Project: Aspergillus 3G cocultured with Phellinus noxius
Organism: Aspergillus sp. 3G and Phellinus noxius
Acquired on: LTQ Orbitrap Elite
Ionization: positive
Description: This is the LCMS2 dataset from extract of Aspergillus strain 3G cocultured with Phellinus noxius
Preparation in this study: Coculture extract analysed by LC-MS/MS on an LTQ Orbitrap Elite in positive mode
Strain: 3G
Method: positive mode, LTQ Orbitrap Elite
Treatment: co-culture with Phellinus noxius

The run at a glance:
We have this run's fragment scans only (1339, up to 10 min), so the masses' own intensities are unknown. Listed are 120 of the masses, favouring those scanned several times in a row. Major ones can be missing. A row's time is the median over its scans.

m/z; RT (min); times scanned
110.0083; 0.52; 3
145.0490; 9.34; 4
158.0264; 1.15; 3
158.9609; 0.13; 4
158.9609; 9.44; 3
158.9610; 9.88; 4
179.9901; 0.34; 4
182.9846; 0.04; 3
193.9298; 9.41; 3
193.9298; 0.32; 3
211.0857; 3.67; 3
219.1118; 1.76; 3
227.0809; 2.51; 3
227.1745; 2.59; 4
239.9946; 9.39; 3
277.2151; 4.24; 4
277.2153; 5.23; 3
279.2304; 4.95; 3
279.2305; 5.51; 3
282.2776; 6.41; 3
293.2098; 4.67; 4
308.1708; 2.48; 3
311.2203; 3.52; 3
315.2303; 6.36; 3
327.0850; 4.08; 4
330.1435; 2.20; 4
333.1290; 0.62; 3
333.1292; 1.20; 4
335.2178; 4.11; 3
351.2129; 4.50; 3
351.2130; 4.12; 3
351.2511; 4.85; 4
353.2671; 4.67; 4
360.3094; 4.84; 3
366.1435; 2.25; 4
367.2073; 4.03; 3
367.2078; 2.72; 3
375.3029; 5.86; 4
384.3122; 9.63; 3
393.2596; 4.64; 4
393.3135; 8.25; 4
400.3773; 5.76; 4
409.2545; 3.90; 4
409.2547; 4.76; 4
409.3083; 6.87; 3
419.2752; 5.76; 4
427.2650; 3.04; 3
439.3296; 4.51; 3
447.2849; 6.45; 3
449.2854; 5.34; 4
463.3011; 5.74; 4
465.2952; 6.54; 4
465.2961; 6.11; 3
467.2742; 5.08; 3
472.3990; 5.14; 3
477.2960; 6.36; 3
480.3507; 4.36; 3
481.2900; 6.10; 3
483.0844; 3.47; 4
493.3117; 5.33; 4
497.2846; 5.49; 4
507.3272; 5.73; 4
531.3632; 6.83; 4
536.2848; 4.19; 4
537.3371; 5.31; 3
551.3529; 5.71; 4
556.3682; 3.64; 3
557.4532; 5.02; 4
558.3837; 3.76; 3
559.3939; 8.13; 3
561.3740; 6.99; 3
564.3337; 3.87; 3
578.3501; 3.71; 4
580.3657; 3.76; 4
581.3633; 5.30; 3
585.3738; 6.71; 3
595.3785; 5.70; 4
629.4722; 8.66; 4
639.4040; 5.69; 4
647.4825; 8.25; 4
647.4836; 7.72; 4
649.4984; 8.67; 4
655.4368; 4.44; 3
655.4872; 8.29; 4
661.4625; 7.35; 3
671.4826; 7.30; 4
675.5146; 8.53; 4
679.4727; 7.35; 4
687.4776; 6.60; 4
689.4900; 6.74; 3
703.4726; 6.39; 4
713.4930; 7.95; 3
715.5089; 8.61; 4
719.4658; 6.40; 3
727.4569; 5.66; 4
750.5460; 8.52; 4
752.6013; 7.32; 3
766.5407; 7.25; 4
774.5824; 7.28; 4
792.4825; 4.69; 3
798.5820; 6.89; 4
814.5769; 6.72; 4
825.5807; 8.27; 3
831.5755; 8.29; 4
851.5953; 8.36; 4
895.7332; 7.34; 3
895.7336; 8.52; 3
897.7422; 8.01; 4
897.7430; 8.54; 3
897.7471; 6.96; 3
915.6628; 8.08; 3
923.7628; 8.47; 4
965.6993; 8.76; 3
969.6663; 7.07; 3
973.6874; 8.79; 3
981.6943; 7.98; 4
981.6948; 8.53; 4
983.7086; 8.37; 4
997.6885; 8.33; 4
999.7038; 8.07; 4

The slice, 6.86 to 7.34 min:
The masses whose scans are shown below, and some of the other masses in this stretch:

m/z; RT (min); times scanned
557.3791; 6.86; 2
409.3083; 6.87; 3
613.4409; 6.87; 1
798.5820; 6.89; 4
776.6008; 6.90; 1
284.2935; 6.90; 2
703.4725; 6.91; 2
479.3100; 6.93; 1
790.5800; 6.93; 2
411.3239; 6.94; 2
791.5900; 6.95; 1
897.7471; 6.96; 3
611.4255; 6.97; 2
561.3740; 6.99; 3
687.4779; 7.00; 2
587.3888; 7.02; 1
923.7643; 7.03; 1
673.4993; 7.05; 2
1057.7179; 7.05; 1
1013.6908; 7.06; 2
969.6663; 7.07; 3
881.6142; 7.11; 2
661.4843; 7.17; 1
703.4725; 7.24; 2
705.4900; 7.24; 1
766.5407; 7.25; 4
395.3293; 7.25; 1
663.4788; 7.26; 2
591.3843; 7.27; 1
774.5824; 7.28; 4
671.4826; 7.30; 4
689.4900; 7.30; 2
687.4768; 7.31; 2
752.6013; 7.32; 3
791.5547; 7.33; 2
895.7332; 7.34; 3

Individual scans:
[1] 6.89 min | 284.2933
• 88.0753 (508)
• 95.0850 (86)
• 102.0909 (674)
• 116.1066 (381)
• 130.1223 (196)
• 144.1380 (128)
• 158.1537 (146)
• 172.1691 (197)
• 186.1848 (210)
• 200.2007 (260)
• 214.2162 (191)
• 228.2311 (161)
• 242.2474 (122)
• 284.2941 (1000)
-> Likely formula C18H37NO ([M+H]+, ion C18H38NO+). (p = 0.99).
Assigned peaks:
- m/z 284.2941 C18H38NO+ precursor
- m/z 242.2474 C15H32NO+ (loss of C3H6)
- m/z 228.2311 C14H30NO+ (loss of C4H8)
- m/z 214.2162 C13H28NO+ (loss of C5H10)
- m/z 200.2007 C12H26NO+ (loss of C6H12)
- m/z 186.1848 C11H24NO+ (loss of C7H14)
- m/z 172.1691 C10H22NO+
- m/z 158.1537 C9H20NO+
- m/z 144.1380 C8H18NO+
- m/z 130.1223 C7H16NO+
- m/z 116.1066 C6H14NO+
- m/z 102.0909 C5H12NO+
- m/z 95.0850 C7H11+
- m/z 88.0753 C4H10NO+

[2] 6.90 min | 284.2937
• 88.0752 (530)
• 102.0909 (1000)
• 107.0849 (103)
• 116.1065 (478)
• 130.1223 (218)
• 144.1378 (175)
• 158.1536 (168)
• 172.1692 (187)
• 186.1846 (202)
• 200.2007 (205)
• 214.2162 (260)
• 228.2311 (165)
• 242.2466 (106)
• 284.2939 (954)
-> Likely formula C18H37NO ([M+H]+, ion C18H38NO+). (p = 1.00). Class: Fatty Acyls.
Candidates for C18H37NO [M+H]+, with the chance of each:
- 0.10 Dodecanamide, N-hexyl-, CCCCCCCCCCCC(=O)NCCCCCC
- 0.04 N-heptylundecanamide, CCCCCCCCCCC(=O)NCCCCCCC
- 0.04 amylamine-C13:0, CCCCCCCCCCCCC(=O)NCCCCC
- 0.82 not listed
Assigned peaks:
- m/z 284.2939 C18H38NO+ precursor
- m/z 242.2466 C15H32NO+ (loss of C3H6)
- m/z 228.2311 C14H30NO+ (loss of C4H8)
- m/z 214.2162 C13H28NO+ (loss of C5H10)
- m/z 200.2007 C12H26NO+ (loss of C6H12)
- m/z 186.1846 C11H24NO+ (loss of C7H14)
- m/z 172.1692 C10H22NO+
- m/z 158.1536 C9H20NO+
- m/z 144.1378 C8H18NO+
- m/z 130.1223 C7H16NO+
- m/z 116.1065 C6H14NO+
- m/z 107.0849 C8H11+
- m/z 102.0909 C5H12NO+
- m/z 88.0752 C4H10NO+

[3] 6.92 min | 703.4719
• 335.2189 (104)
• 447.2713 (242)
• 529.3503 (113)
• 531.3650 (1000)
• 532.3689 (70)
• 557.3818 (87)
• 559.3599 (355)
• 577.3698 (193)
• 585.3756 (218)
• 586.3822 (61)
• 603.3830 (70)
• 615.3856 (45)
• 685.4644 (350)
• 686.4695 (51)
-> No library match. Ranked ion formulas (unconfirmed): C39H68NaO9+, score 0.68. Top candidate: [M+Na]+ of C39H68O9. Assuming C39H68NaO9+: assigned product ions: 685.4644 C39H66NaO8+, 615.3856 C34H56NaO8+, 585.3756 C33H54NaO7+, 577.3698 C31H54NaO8+, 559.3599 C31H52NaO7+, 557.3818 C32H54NaO6+, 531.3650 C30H52NaO6+, 529.3503 C30H50NaO6+, 447.2713 C24H40NaO6+, 335.2189 C18H32NaO4+. Losses from the precursor: H2O to 685.4644.

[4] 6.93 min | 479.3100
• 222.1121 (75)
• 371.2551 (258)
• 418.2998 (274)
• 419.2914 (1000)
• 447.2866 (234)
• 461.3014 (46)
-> Best ion formula, uncertain: C29H44NaO4+. This ion alone may not settle the call. (p = 0.54).
Assigned peaks:
- m/z 461.3014 C29H42NaO3+ (loss of H2O)
- m/z 447.2866 C28H40NaO3+ (loss of CH4O)
- m/z 419.2914 C27H40NaO2+ (loss of C2H4O2)
- m/z 371.2551 C22H36NaO3+

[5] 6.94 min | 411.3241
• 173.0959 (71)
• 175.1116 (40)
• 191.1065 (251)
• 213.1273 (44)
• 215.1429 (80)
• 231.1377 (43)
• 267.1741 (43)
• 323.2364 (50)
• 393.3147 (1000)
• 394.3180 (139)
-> Composition C28H43O2+; not identified further. (p = 1.00).
Assigned peaks:
- m/z 393.3147 C28H41O+ (loss of H2O)
- m/z 323.2364 C23H31O+ (loss of C5H12O)
- m/z 267.1741 C19H23O+
- m/z 231.1377 C15H19O2+
- m/z 215.1429 C15H19O+
- m/z 213.1273 C15H17O+
- m/z 191.1065 C12H15O2+
- m/z 175.1116 C12H15O+
- m/z 173.0959 C12H13O+

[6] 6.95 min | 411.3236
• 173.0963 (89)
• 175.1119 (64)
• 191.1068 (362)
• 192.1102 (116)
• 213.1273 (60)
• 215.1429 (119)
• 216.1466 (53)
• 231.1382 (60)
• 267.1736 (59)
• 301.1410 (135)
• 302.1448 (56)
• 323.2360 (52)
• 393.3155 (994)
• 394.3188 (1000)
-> Likely formula C28H42O2 ([M+H]+, ion C28H43O2+). (p = 0.92).
Candidates for C28H42O2 [M+H]+, with the chance of each:
- 0.48 CC(C)C(C)C=CC(C)C1CCC2C3=C(CCC21C)C1(C)CCC(O)CC1=CC3=O
- 0.52 not listed
Assigned peaks:
- m/z 393.3155 C28H41O+ (loss of H2O)
- m/z 323.2360 C23H31O+ (loss of C5H12O)
- m/z 267.1736 C19H23O+
- m/z 231.1382 C15H19O2+
- m/z 215.1429 C15H19O+
- m/z 213.1273 C15H17O+
- m/z 191.1068 C12H15O2+
- m/z 175.1119 C12H15O+
- m/z 173.0963 C12H13O+

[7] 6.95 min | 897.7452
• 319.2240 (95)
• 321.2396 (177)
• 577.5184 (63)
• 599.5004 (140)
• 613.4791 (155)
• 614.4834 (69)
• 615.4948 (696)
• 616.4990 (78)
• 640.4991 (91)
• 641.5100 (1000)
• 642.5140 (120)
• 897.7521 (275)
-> Best ion formula, uncertain: C55H102NaO7+.
Assigned peaks:
- m/z 897.7521 C55H102NaO7+ precursor
- m/z 641.5100 C39H70NaO5+
- m/z 615.4948 C37H68NaO5+
- m/z 613.4791 C37H66NaO5+
- m/z 577.5184 C37H69O4+
- m/z 321.2396 C18H34NaO3+
- m/z 319.2240 C18H32NaO3+

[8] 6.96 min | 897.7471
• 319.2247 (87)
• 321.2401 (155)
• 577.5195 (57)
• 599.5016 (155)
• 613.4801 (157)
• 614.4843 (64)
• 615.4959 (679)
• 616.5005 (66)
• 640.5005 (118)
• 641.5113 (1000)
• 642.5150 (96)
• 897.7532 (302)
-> Best ion formula, uncertain: C55H102NaO7+.
Assigned peaks:
- m/z 897.7532 C55H102NaO7+ precursor
- m/z 641.5113 C39H70NaO5+
- m/z 640.5005 C39H69NaO5+•
- m/z 613.4801 C37H66NaO5+
- m/z 577.5195 C37H69O4+
- m/z 321.2401 C18H34NaO3+
- m/z 319.2247 C18H32NaO3+

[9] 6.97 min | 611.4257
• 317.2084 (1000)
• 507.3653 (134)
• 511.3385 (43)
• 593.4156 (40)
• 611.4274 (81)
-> Best ion formula, uncertain: C36H60NaO6+. (p = 0.74).
Assigned peaks:
- m/z 611.4274 C36H60NaO6+ precursor
- m/z 593.4156 C36H58NaO5+ (loss of H2O)
- m/z 511.3385 C30H48NaO5+
- m/z 507.3653 C28H52NaO6+
- m/z 317.2084 C18H30NaO3+

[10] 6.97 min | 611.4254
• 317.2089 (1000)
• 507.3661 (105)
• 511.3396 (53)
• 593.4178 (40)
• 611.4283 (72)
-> Best ion formula, uncertain: C36H60NaO6+. (p = 0.51).
Assigned peaks:
- m/z 611.4283 C36H60NaO6+ precursor
- m/z 593.4178 C36H58NaO5+ (loss of H2O)
- m/z 511.3396 C30H48NaO5+
- m/z 317.2089 C18H30NaO3+

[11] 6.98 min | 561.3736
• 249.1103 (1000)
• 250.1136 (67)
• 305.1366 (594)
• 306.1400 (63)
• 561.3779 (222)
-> Best ion formula, uncertain: C31H54NaO7+.

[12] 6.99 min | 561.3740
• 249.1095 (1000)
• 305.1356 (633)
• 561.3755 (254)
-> Best ion formula, uncertain: C31H54NaO7+. (p = 0.69).
Assigned peaks:
- m/z 561.3755 C31H54NaO7+ precursor
- m/z 305.1356 C15H22NaO5+
- m/z 249.1095 C12H18NaO4+

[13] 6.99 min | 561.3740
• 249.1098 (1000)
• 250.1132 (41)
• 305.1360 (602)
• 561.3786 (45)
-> Best ion formula, uncertain: C31H54NaO7+. (p = 0.69).
Assigned peaks:
- m/z 561.3786 C31H54NaO7+ precursor
- m/z 305.1360 C15H22NaO5+
- m/z 249.1098 C12H18NaO4+

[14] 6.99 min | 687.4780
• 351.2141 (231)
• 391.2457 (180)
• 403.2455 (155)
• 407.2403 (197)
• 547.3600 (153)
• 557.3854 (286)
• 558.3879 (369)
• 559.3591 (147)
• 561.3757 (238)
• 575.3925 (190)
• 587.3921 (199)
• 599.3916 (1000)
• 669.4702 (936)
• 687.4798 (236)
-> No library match. Ranked ion formulas (unconfirmed): C39H68NaO8+, score 0.67. Top candidate: [M+Na]+ of C39H68O8. Assuming C39H68NaO8+: fragment formulas: 669.4702 C39H66NaO7+, 599.3916 C34H56NaO7+, 587.3921 C33H56NaO7+, 559.3591 C31H52NaO7+, 547.3600 C30H52NaO7+, 407.2403 C21H36NaO6+, 403.2455 C22H36NaO5+, 391.2457 C21H36NaO5+, 351.2141 C18H32NaO5+. Losses from the precursor: H2O to 669.4702.

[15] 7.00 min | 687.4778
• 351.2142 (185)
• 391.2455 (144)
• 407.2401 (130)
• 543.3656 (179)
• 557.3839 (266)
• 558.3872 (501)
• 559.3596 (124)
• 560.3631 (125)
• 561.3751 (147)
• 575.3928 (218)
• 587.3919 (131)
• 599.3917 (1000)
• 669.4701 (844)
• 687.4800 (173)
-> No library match. Ranked ion formulas (unconfirmed): C39H68NaO8+, score 0.79. Top candidate: [M+Na]+ of C39H68O8. Assuming C39H68NaO8+: assigned product ions: 669.4701 C39H66NaO7+, 599.3917 C34H56NaO7+, 587.3919 C33H56NaO7+, 561.3751 C31H54NaO7+, 559.3596 C31H52NaO7+, 543.3656 C31H52NaO6+, 407.2401 C21H36NaO6+, 391.2455 C21H36NaO5+, 351.2142 C18H32NaO5+. Losses from the precursor: H2O to 669.4701.

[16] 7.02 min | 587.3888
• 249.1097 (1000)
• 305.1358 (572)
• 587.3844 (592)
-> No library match. Ranked ion formulas (unconfirmed): C33H56NaO7+, score 0.72. Top candidate: [M+Na]+ of C33H56O7. Assuming C33H56NaO7+: assigned product ions: 305.1358 C15H22NaO5+, 249.1097 C12H18NaO4+.

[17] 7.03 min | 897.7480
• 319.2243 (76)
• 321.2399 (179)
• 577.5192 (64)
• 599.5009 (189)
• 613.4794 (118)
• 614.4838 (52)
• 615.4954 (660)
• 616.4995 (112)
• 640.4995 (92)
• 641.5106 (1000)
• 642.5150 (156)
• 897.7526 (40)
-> Best ion formula, uncertain: C55H102NaO7+.
Assigned peaks:
- m/z 897.7526 C55H102NaO7+ precursor
- m/z 641.5106 C39H70NaO5+
- m/z 613.4794 C37H66NaO5+
- m/z 577.5192 C37H69O4+
- m/z 321.2399 C18H34NaO3+
- m/z 319.2243 C18H32NaO3+

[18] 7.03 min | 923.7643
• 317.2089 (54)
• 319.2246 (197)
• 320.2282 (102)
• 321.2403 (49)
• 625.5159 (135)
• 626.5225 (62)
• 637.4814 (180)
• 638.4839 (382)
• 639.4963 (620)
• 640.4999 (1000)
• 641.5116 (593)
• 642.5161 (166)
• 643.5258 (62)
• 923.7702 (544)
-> Composition C57H104NaO7+; not identified further. (p = 0.98).
Assigned peaks:
- m/z 923.7702 C57H104NaO7+ precursor
- m/z 643.5258 C39H72NaO5+
- m/z 639.4963 C39H68NaO5+
- m/z 637.4814 C39H66NaO5+
- m/z 321.2403 C18H34NaO3+
- m/z 319.2246 C18H32NaO3+
- m/z 317.2089 C18H30NaO3+

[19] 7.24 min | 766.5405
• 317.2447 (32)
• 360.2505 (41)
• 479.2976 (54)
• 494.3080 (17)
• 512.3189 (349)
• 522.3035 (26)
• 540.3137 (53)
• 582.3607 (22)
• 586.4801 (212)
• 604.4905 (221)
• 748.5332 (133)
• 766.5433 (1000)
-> Likely the lipid HexCer 35:2;O4 (C41H77NO10, [M+Na]+). (p = 0.85).
Assigned peaks:
- m/z 766.5433 C41H77NNaO10+ precursor
- m/z 748.5332 C41H75NNaO9+ (loss of H2O)
- m/z 604.4905 C35H67NNaO5+
- m/z 586.4801 C35H65NNaO4+
- m/z 582.3607 C29H53NNaO9+
- m/z 540.3137 C26H47NNaO9+
- m/z 522.3035 C26H45NNaO8+
- m/z 512.3189 C25H47NNaO8+
- m/z 494.3080 C25H45NNaO7+
- m/z 479.2976 C25H44NaO7+
- m/z 360.2505 C20H35NNaO3+
- m/z 317.2447 C19H34NaO2+

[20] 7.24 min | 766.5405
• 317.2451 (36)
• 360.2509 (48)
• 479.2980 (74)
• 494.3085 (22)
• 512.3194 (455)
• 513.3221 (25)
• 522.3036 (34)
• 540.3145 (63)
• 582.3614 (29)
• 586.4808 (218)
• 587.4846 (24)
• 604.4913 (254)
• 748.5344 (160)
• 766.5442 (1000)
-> Likely the lipid HexCer 35:2;O4 (C41H77NO10, [M+Na]+). (p = 0.85).
Assigned peaks:
- m/z 766.5442 C41H77NNaO10+ precursor
- m/z 748.5344 C41H75NNaO9+ (loss of H2O)
- m/z 604.4913 C35H67NNaO5+
- m/z 586.4808 C35H65NNaO4+
- m/z 582.3614 C29H53NNaO9+
- m/z 540.3145 C26H47NNaO9+
- m/z 522.3036 C26H45NNaO8+
- m/z 494.3085 C25H45NNaO7+
- m/z 479.2980 C25H44NaO7+
- m/z 360.2509 C20H35NNaO3+
- m/z 317.2451 C19H34NaO2+

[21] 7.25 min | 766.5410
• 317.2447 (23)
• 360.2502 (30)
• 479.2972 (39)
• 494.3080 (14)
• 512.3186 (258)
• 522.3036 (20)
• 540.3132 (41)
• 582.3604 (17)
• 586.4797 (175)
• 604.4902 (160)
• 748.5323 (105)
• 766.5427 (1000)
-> Likely the lipid HexCer 35:2;O4 (C41H77NO10, [M+Na]+). (p = 0.85).
Assigned peaks:
- m/z 766.5427 C41H77NNaO10+ precursor
- m/z 748.5323 C41H75NNaO9+ (loss of H2O)
- m/z 604.4902 C35H67NNaO5+
- m/z 586.4797 C35H65NNaO4+
- m/z 582.3604 C29H53NNaO9+
- m/z 540.3132 C26H47NNaO9+
- m/z 522.3036 C26H45NNaO8+
- m/z 512.3186 C25H47NNaO8+
- m/z 494.3080 C25H45NNaO7+
- m/z 479.2972 C25H44NaO7+
- m/z 360.2502 C20H35NNaO3+
- m/z 317.2447 C19H34NaO2+

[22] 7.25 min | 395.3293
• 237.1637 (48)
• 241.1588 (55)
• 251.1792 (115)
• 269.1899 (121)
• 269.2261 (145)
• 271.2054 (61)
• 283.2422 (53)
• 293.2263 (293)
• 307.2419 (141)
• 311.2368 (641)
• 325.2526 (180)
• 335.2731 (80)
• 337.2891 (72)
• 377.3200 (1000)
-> Composition C28H43O+; not identified further. (p = 1.00). Class: Steroids and steroid derivatives.
Assigned peaks:
- m/z 377.3200 C28H41+ (loss of H2O)
- m/z 337.2891 C25H37+ (loss of C3H6O)
- m/z 335.2731 C25H35+ (loss of C3H8O)
- m/z 325.2526 C23H33O+ (loss of C5H10)
- m/z 311.2368 C22H31O+ (loss of C6H12)
- m/z 307.2419 C23H31+ (loss of C5H12O)
- m/z 293.2263 C22H29+
- m/z 283.2422 C21H31+
- m/z 271.2054 C19H27O+
- m/z 269.2261 C20H29+
- m/z 269.1899 C19H25O+
- m/z 251.1792 C19H23+
- m/z 241.1588 C17H21O+
- m/z 237.1637 C18H21+

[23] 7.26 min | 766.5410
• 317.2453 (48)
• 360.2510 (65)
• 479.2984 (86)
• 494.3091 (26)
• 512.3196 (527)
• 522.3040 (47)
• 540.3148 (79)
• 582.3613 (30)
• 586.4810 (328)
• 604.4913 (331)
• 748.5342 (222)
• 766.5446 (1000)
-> Likely the lipid HexCer 35:2;O4 (C41H77NO10, [M+Na]+). (p = 0.85).
Assigned peaks:
- m/z 766.5446 C41H77NNaO10+ precursor
- m/z 748.5342 C41H75NNaO9+ (loss of H2O)
- m/z 604.4913 C35H67NNaO5+
- m/z 586.4810 C35H65NNaO4+
- m/z 582.3613 C29H53NNaO9+
- m/z 540.3148 C26H47NNaO9+
- m/z 522.3040 C26H45NNaO8+
- m/z 494.3091 C25H45NNaO7+
- m/z 479.2984 C25H44NaO7+
- m/z 360.2510 C20H35NNaO3+
- m/z 317.2453 C19H34NaO2+

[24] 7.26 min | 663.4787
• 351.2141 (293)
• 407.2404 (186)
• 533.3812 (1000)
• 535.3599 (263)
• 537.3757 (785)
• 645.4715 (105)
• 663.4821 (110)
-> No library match. Ranked ion formulas (unconfirmed): C38H64N4NaO4+, score 0.11. Losses from the precursor: H2O to 645.4715.

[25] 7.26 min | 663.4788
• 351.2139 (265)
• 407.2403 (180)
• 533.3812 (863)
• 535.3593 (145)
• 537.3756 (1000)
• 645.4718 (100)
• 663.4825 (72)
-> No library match. Ranked ion formulas (unconfirmed): C38H64N4NaO4+, score 0.10.

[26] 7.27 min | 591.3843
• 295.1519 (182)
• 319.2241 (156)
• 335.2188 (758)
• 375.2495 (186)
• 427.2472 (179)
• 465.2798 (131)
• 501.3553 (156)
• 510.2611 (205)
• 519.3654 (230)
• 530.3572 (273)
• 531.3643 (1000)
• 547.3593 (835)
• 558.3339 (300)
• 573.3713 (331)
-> Best ion formula, uncertain: C32H56NaO8+. (p = 0.57).
Assigned peaks:
- m/z 547.3593 C30H52NaO7+ (loss of C2H4O)
- m/z 531.3643 C30H52NaO6+ (loss of C2H4O2)
- m/z 530.3572 C30H51NaO6+•
- m/z 375.2495 C21H36NaO4+
- m/z 335.2188 C18H32NaO4+
- m/z 319.2241 C18H32NaO3+
- m/z 295.1519 C14H24NaO5+

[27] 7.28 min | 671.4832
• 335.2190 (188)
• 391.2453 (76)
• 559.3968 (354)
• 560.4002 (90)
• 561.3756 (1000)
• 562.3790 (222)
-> Best ion formula, uncertain: C39H68NaO7+.
Assigned peaks:
- m/z 561.3756 C31H54NaO7+
- m/z 391.2453 C21H36NaO5+
- m/z 335.2190 C18H32NaO4+

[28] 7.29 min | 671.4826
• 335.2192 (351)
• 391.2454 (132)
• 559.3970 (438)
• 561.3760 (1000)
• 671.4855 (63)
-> Best ion formula, uncertain: C39H68NaO7+.
Assigned peaks:
- m/z 671.4855 C39H68NaO7+ precursor
- m/z 391.2454 C21H36NaO5+
- m/z 335.2192 C18H32NaO4+

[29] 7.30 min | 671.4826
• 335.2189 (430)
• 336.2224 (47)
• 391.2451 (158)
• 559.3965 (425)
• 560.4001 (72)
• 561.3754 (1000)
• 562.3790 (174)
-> Best ion formula, uncertain: C39H68NaO7+.
Assigned peaks:
- m/z 561.3754 C31H54NaO7+
- m/z 391.2451 C21H36NaO5+
- m/z 335.2189 C18H32NaO4+

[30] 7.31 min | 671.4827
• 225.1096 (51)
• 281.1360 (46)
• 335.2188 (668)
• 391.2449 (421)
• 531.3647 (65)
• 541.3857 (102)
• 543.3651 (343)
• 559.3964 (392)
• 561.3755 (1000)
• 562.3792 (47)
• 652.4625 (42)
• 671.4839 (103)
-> Best ion formula, uncertain: C39H68NaO7+.
Assigned peaks:
- m/z 671.4839 C39H68NaO7+ precursor
- m/z 561.3755 C31H54NaO7+
- m/z 559.3964 C32H56NaO6+
- m/z 543.3651 C31H52NaO6+
- m/z 541.3857 C32H54NaO5+
- m/z 531.3647 C30H52NaO6+
- m/z 391.2449 C21H36NaO5+
- m/z 335.2188 C18H32NaO4+
- m/z 281.1360 C13H22NaO5+
- m/z 225.1096 C10H18NaO4+

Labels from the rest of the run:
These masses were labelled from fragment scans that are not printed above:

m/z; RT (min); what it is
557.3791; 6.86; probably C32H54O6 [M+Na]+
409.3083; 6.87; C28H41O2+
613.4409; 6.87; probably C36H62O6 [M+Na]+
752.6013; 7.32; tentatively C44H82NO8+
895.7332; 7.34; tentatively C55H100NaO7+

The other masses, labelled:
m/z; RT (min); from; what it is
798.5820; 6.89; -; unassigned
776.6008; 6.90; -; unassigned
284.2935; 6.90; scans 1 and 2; probably C18H37NO [M+H]+
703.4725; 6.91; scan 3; unassigned
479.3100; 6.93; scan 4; tentatively C29H44NaO4+
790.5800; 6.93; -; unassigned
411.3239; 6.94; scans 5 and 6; probably C28H42O2 [M+H]+
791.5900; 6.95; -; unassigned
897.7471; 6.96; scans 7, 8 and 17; tentatively C55H102NaO7+
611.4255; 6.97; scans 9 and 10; tentatively C36H60NaO6+
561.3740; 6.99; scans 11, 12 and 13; tentatively C31H54NaO7+
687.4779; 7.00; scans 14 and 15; unassigned
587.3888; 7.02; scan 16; unassigned
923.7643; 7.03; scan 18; C57H104NaO7+
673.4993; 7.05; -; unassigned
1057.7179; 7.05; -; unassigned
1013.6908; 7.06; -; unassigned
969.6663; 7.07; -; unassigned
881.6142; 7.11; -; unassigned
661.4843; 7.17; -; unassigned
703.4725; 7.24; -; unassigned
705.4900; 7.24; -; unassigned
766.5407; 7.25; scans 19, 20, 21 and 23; likely HexCer 35:2;O4, C41H77NO10 [M+Na]+
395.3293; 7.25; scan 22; C28H43O+
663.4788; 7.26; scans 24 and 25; unassigned
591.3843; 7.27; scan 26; tentatively C32H56NaO8+
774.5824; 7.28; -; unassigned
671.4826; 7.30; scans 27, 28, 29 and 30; tentatively C39H68NaO7+
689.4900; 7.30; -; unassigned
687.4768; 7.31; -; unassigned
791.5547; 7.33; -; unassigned